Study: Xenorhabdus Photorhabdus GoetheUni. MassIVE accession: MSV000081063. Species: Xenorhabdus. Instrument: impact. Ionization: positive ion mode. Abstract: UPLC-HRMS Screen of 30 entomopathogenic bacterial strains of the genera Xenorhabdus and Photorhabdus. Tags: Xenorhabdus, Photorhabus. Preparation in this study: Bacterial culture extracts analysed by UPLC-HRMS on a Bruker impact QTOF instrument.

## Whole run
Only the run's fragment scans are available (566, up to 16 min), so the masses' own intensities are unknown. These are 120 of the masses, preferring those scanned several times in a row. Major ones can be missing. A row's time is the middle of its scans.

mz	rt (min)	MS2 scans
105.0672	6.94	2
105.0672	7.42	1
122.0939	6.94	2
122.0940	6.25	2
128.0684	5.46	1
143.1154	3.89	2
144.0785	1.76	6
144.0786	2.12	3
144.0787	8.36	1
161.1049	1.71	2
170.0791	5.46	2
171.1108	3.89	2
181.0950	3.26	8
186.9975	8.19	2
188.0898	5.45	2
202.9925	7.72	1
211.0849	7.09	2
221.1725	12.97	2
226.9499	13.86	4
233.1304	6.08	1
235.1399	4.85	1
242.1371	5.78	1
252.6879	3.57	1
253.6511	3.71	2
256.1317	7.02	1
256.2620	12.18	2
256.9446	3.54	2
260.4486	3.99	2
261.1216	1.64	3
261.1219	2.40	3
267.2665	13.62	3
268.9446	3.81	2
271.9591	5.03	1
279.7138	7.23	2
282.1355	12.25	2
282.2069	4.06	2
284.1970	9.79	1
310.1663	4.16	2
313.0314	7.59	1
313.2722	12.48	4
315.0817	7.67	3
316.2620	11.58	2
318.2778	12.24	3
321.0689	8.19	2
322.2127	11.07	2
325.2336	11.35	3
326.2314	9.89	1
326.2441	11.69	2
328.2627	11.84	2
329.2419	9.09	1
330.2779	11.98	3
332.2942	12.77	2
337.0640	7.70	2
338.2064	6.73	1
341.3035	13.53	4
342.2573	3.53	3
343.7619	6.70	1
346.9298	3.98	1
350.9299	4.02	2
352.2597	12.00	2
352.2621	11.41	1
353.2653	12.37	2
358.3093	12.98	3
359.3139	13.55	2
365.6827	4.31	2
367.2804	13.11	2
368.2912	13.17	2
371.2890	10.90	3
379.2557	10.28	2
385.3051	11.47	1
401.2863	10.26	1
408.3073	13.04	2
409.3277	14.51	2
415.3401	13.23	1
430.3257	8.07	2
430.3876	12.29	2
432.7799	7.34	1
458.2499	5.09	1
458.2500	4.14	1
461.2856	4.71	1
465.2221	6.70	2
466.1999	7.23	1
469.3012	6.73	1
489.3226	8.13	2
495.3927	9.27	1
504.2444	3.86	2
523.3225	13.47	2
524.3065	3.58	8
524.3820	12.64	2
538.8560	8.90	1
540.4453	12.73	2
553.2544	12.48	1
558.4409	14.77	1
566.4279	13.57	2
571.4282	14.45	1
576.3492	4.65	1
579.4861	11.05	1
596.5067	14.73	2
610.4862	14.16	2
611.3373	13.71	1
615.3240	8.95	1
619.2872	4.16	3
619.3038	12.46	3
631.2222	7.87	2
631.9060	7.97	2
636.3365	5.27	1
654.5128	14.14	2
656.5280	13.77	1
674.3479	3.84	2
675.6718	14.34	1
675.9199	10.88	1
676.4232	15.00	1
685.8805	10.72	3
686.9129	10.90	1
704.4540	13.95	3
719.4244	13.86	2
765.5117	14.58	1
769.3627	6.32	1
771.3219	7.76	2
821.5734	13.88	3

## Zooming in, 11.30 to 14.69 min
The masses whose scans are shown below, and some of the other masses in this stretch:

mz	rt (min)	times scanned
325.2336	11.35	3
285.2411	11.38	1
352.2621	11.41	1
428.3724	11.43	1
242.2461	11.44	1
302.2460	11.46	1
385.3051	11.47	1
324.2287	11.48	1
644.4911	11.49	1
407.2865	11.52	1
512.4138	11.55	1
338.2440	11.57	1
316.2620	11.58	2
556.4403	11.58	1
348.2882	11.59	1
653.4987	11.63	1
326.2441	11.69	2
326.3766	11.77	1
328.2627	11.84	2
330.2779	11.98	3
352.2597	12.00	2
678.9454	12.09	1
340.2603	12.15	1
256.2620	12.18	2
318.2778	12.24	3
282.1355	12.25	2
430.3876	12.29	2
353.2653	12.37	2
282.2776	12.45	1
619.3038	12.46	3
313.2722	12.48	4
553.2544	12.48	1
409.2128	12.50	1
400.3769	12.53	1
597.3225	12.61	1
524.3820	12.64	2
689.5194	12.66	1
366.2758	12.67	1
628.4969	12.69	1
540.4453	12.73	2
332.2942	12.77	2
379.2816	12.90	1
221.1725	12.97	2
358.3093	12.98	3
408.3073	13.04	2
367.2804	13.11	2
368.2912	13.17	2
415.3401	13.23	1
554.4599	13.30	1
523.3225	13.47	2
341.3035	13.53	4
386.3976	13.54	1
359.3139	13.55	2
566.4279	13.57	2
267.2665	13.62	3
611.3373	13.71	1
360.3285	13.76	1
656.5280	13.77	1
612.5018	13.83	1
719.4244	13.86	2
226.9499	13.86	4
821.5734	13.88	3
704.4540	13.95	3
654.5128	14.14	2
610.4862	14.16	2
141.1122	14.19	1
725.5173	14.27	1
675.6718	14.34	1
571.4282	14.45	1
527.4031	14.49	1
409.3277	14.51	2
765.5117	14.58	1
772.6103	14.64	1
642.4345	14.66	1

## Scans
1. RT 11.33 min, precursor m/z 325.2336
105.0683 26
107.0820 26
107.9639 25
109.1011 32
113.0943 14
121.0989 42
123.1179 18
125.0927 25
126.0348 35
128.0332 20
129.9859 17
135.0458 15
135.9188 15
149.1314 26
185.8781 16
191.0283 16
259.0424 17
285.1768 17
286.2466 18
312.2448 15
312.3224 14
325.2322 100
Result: Tentative composition C17H34NaO4+. This ion alone may not settle the call.

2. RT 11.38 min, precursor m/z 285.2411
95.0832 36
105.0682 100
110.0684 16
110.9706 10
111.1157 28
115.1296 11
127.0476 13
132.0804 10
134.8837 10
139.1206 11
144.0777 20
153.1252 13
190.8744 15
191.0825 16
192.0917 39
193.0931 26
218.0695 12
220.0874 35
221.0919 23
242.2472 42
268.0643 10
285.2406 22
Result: Tentative composition C17H33O3+. A better scan would help confirm this.

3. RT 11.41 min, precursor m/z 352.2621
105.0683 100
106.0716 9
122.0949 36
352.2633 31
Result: Likely formula C24H33NO ([M+H]+, ion C24H34NO+). Estimated probability 0.99.
Structure candidates for C24H33NO [M+H]+, most likely first: O=C(CCCCCCCCCc1ccccc1)NCCc1ccccc1 (in silico): 0.11; none of these: 0.89

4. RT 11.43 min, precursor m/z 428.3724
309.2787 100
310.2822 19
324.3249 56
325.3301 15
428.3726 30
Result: Likely formula C25H50NO4 ([M]+, ion C25H50NO4+). A better scan would help confirm this. Estimated probability 0.80.
Structure candidates for C25H50NO4 [M]+, most likely first: CCCCCCCCC=CCCCCCCCC(=O)OCC[N+](C)(CCO)CCO: 0.47; none of these: 0.53

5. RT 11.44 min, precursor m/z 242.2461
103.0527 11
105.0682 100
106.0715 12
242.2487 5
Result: Candidate ion formulas, none certain: C15H32NO+, score 0.66. If right, neutral C15H31NO, [M+H]+. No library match.

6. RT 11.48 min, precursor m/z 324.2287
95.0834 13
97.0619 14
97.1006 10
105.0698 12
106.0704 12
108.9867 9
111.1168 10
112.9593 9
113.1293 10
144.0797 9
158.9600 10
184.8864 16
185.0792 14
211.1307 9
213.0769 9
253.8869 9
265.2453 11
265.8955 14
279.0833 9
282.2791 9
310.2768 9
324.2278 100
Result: Composition C20H31NNaO+; not identified further. This ion alone may not settle the call.

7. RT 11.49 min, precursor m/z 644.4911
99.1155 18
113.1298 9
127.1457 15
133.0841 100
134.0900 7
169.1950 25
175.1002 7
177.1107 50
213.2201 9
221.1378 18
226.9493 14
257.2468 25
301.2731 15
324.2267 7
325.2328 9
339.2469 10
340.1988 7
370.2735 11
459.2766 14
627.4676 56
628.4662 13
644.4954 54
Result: Assigned product ions: 627.4676 C32H67O11+, 257.2468 C16H33O2+, 221.1378 C10H21O5+, 177.1107 C8H17O4+, 169.1950 C12H25+, 133.0841 C6H13O3+. Tentatively CCCCCCCCCCCCOCCOCCOCCOCCOCCOCCOCCOCCOCCOCCO or a related isomer (C32H66O11, [M+NH4]+). Estimated probability 0.51.

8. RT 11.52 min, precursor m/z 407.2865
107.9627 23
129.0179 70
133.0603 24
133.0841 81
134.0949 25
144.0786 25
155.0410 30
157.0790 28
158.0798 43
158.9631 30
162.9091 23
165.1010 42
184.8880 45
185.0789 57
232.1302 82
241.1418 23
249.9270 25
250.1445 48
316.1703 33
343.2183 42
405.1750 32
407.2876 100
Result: Likely formula C21H40N2O4 ([M+Na]+, ion C21H40N2NaO4+). Estimated probability 0.90. Likely class: Carboxylic acids and derivatives. This ion alone may not settle the call.

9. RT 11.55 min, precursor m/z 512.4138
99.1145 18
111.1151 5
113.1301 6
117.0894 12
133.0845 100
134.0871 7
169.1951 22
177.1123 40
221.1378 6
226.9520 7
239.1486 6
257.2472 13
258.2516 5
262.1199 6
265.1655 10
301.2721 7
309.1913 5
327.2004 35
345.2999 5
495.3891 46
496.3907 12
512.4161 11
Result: Tentative composition C26H58NO8+. Estimated probability 0.89.

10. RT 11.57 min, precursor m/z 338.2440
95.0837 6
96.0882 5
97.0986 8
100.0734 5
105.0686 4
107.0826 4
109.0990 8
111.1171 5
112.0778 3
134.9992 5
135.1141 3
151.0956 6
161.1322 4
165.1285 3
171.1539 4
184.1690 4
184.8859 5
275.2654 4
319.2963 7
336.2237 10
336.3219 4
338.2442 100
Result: Composition C21H33NNaO+; not identified further. This ion alone may not settle the call.

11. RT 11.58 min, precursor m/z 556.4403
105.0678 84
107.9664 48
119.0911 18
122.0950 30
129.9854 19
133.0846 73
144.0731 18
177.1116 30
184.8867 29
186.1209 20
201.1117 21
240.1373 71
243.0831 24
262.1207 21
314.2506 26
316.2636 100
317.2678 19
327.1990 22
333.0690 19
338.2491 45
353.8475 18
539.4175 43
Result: Fragments: 133.0846 C6H13O3+, 105.0678 C8H9+. Tentative composition C28H62NO9+.

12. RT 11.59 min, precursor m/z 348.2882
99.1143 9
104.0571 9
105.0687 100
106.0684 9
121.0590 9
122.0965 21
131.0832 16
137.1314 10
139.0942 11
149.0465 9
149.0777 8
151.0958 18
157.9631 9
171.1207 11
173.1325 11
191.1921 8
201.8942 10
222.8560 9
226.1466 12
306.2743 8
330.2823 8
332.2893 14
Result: Tentative composition C22H38NO2+. Estimated probability 0.57.

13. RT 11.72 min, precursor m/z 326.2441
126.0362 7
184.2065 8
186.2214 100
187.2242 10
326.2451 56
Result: [M+Na]+ of C20H33NO; probably Phenylethylamide 303.3, CCCCCCCCCCCC(=O)NCCc1ccccc1 or a near isomer. This ion alone may not settle the call. Estimated probability 0.73.

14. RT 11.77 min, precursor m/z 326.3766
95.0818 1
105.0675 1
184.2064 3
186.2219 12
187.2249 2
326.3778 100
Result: [M]+ of C22H48N; probably Didecyl-dimethylammonium, CCCCCCCCCC[N+](C)(C)CCCCCCCCCC or a near isomer. Estimated probability 0.84.
Structure candidates for C22H48N [M]+, most likely first: Didecyl-dimethylammonium, CCCCCCCCCC[N+](C)(C)CCCCCCCCCC: 0.48; decyl-dimethyl-(8-methylnonyl)azanium, CCCCCCCCCC[N+](C)(C)CCCCCCCC(C)C: 0.04; none of these: 0.48

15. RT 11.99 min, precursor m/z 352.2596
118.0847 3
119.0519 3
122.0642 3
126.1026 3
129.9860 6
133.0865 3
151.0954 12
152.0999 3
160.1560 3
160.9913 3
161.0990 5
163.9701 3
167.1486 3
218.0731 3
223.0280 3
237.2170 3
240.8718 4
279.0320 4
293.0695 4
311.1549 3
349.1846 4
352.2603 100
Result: Composition C22H35NNaO+; not identified further. This ion alone may not settle the call.

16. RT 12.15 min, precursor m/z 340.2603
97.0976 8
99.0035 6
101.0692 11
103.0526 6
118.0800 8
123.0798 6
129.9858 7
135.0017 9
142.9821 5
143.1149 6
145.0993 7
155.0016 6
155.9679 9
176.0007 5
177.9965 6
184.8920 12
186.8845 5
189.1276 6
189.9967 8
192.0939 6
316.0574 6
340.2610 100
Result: Composition C21H35NNaO+; not identified further. This ion alone may not settle the call.

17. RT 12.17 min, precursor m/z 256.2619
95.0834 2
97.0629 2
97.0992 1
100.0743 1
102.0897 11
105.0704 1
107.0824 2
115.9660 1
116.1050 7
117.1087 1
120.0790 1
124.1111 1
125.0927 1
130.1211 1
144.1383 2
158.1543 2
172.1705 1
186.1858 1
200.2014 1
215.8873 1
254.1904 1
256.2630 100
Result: Fragment formulas: 116.1050 C6H14NO+, 102.0897 C5H12NO+. Likely formula C16H33NO ([M+H]+, ion C16H34NO+). Estimated probability 0.97.
Structure candidates for C16H33NO [M+H]+, most likely first: Palmitamide, CCCCCCCCCCCCCCCC(N)=O: 0.10; N,N-dimethyltetradecanamide, CCCCCCCCCCCCCC(=O)N(C)C: 0.05; N-methylpentadecanamide, CCCCCCCCCCCCCCC(=O)NC: 0.04; none of these: 0.81

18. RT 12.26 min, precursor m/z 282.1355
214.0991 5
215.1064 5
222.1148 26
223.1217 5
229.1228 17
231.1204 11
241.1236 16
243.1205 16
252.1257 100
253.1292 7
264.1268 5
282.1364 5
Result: Precursor loses CH2O to 252.1257, C2H4O2 to 222.1148. Candidate ion formulas, none certain: C14H21ClN3O+, score 0.38. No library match.

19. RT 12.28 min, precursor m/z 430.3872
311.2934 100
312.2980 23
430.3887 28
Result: Tentatively bis(2-hydroxyethyl)-methyl-(2-octadecanoyloxyethyl)azanium, CCCCCCCCCCCCCCCCCC(=O)OCC[N+](C)(CCO)CCO or a related isomer (C25H52NO4, [M]+). Estimated probability 0.62.

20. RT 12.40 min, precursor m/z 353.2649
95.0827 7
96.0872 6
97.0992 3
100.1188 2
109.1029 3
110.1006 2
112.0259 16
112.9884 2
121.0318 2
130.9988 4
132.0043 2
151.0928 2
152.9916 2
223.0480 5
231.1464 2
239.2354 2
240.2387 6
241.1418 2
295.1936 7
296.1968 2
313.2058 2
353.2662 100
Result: Tentative composition C19H38NaO4+. This ion alone may not settle the call.

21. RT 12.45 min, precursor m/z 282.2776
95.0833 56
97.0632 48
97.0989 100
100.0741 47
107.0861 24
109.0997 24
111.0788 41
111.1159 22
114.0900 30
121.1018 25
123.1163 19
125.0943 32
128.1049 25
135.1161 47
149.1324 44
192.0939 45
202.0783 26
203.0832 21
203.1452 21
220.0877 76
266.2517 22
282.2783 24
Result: Fragment formulas: 149.1324 C11H17+, 135.1161 C10H15+, 100.0741 C5H10NO+, 97.0989 C7H13+, 97.0632 C6H9O+, 95.0833 C7H11+. Tentative composition C18H36NO+. Estimated probability 0.75.

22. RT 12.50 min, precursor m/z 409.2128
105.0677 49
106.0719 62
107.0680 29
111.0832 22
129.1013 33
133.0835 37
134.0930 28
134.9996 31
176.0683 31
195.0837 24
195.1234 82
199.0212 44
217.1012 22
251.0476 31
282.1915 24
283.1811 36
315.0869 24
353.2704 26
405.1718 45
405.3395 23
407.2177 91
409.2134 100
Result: Low-mass fragments fit 107.0680 C4H11O3+. Formula: undetermined. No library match.

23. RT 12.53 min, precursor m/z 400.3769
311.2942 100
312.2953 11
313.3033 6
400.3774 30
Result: Tentative composition C24H50NO3+. A better scan would help confirm this. Estimated probability 0.83.
Structure candidates for C24H50NO3 [M]+, most likely first: 2-hydroxyethyl-dimethyl-(2-octadecanoyloxyethyl)azanium, CCCCCCCCCCCCCCCCCC(=O)OCC[N+](C)(C)CCO: 0.33; none of these: 0.67

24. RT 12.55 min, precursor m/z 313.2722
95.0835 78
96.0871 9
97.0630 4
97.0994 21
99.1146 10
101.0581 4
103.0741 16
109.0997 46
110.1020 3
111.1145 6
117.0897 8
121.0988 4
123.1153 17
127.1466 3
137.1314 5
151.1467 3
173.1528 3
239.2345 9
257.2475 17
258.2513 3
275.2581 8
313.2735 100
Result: Fragments: 109.0997 C8H13+, 95.0835 C7H11+. Probably MG 16:0, C19H38O4, as [M+H-H2O]+. Estimated probability 0.72.

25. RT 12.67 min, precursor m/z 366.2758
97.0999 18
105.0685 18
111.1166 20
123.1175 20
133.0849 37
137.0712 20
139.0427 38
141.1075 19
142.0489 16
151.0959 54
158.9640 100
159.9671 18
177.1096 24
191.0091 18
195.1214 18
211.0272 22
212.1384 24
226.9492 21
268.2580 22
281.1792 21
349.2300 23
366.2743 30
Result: Composition C23H37NNaO+; not identified further. This ion alone may not settle the call. Much of the strong signal is not assigned to this ion.

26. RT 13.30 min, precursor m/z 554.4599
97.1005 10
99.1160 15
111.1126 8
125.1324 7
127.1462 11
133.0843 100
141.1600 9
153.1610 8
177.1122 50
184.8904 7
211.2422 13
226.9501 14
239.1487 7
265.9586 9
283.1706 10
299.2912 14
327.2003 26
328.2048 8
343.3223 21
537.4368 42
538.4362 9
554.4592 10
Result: Tentatively CCCCCCCCCCCCCCCOCCOCCOCCOCCOCCOCCOCCO or a related isomer (C29H60O8, [M+NH4]+). Estimated probability 0.51.

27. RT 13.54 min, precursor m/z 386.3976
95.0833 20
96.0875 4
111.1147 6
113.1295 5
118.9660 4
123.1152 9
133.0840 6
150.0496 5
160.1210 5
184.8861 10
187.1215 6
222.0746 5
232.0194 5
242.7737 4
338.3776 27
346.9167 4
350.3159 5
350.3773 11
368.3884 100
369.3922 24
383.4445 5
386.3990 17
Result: Precursor loses H2O to 368.3884, 2 H2O to 350.3773. Fragments: 368.3884 C24H50NO+, 338.3776 C23H48N+. Tentative composition C24H52NO2+. Estimated probability 0.80.

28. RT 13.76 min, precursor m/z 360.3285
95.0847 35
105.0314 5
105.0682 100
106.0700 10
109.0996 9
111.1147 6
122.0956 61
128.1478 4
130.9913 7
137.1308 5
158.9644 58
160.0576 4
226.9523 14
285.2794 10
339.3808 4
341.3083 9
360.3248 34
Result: Likely formula C24H41NO ([M+H]+, ion C24H42NO+). Estimated probability 0.90. Likely class: Fatty Acyls. A better scan would help confirm this.

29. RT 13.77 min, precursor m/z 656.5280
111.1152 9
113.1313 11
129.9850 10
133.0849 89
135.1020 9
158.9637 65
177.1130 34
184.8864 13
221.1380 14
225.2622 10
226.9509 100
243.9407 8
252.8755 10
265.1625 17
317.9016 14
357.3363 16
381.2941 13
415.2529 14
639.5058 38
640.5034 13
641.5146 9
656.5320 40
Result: Fragment formulas: 415.2529 C18H39O10+, 265.1625 C12H25O6+. Tentative composition C34H74NO10+.

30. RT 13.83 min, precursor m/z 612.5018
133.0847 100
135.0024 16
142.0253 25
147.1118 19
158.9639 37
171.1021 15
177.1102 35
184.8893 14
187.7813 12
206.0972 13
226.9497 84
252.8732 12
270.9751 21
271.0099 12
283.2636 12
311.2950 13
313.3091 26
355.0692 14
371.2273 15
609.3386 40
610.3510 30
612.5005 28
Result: Assigned product ions: 371.2273 C16H35O9+, 313.3091 C20H41O2+. Tentatively CCCCCCCCCCCCCCCCOCCOCCOCCOCCOCCOCCOCCOCCO or a related isomer (C32H66O9, [M+NH4]+).

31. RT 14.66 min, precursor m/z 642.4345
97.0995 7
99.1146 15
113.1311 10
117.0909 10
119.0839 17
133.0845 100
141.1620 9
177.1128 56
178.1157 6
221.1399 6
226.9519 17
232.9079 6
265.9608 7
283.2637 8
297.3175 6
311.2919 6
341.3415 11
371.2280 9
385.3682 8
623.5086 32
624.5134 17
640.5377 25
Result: Low-mass fragments fit 141.1620 C10H21+, 113.1311 C8H17+, 99.1146 C7H15+, 97.0995 C7H13+. Formula: undetermined. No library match.

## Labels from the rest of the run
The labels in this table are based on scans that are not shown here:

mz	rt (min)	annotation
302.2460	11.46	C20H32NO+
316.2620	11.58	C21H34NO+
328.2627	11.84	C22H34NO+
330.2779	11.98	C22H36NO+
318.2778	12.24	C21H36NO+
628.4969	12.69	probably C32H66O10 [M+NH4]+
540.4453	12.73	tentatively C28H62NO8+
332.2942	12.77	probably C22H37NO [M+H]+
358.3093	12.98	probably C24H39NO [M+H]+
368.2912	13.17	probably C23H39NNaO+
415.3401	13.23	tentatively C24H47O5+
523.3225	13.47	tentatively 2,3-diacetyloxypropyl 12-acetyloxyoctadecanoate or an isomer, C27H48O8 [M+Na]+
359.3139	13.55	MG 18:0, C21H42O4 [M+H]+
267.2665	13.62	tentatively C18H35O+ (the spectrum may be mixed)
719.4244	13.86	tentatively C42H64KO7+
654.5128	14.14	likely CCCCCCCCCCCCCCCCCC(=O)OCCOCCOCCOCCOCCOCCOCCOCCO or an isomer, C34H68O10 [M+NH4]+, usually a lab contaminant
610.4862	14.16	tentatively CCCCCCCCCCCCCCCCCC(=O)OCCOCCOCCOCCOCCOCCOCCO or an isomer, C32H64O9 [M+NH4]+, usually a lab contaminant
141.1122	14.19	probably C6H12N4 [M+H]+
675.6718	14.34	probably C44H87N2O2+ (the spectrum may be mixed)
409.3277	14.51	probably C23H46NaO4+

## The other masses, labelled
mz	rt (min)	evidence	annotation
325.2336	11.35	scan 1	tentatively C17H34NaO4+
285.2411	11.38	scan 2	tentatively C17H33O3+
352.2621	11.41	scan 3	probably C24H33NO [M+H]+
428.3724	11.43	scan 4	probably C25H50NO4 [M]+
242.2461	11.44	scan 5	unknown
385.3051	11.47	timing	probably [M+H]+ of the molecule that gives 407.2865 (C21H40N2O4)
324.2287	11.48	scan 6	probably C20H31NNaO+
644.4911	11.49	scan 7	tentatively CCCCCCCCCCCCOCCOCCOCCOCCOCCOCCOCCOCCOCCOCCO or an isomer, C32H66O11 [M+NH4]+, usually a lab contaminant
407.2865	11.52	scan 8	probably C21H40N2O4 [M+Na]+
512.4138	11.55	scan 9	tentatively C26H58NO8+
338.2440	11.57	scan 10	probably C21H33NNaO+
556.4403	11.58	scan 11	tentatively C28H62NO9+
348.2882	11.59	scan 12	tentatively C22H38NO2+
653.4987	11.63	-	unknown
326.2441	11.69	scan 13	likely Phenylethylamide 303.3 or an isomer, C20H33NO [M+Na]+
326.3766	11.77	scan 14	likely Didecyl-dimethylammonium or an isomer, C22H48N [M]+, usually a lab contaminant
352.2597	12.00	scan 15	probably C22H35NNaO+
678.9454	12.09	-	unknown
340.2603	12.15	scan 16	probably C21H35NNaO+
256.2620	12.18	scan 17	probably C16H33NO [M+H]+
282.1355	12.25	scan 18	unknown
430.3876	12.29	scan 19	tentatively bis(2-hydroxyethyl)-methyl-(2-octadecanoyloxyethyl)azanium or an isomer, C25H52NO4 [M]+, usually a lab contaminant
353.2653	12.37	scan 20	tentatively C19H38NaO4+
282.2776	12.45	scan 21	tentatively C18H36NO+
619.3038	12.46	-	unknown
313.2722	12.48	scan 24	likely MG 16:0, C19H38O4 [M+H-H2O]+
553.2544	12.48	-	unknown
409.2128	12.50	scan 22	unknown
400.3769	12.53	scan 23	tentatively C24H50NO3+
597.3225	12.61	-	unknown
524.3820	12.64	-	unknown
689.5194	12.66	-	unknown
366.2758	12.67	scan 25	probably C23H37NNaO+ (the spectrum may be mixed)
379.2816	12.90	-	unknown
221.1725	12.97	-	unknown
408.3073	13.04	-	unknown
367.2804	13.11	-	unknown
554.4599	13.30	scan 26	tentatively CCCCCCCCCCCCCCCOCCOCCOCCOCCOCCOCCOCCO or an isomer, C29H60O8 [M+NH4]+, usually a lab contaminant
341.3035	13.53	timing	probably [M+H-H2O]+ of the molecule that gives 359.3139 (MG 18:0)
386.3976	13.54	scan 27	tentatively C24H52NO2+
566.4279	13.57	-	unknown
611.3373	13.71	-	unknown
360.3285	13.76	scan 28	probably C24H41NO [M+H]+
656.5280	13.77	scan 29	tentatively C34H74NO10+
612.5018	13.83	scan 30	tentatively CCCCCCCCCCCCCCCCOCCOCCOCCOCCOCCOCCOCCOCCO or an isomer, C32H66O9 [M+NH4]+, usually a lab contaminant
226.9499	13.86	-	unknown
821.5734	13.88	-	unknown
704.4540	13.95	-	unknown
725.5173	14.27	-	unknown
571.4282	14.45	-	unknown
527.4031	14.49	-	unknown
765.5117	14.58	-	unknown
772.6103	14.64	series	probably a PEG-type polymer or detergent, one of a series 44.026 Da apart in neutral mass
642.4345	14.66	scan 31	unknown

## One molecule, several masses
- At 11.52 min, 2 masses probably come from one molecule, C21H40N2O4: 407.2865 [M+Na]+ and 385.3051 [M+H]+.
- At 13.55 min, 2 masses probably come from one molecule, MG 18:0 (C21H42O4): 359.3139 [M+H]+ and 341.3035 [M+H-H2O]+.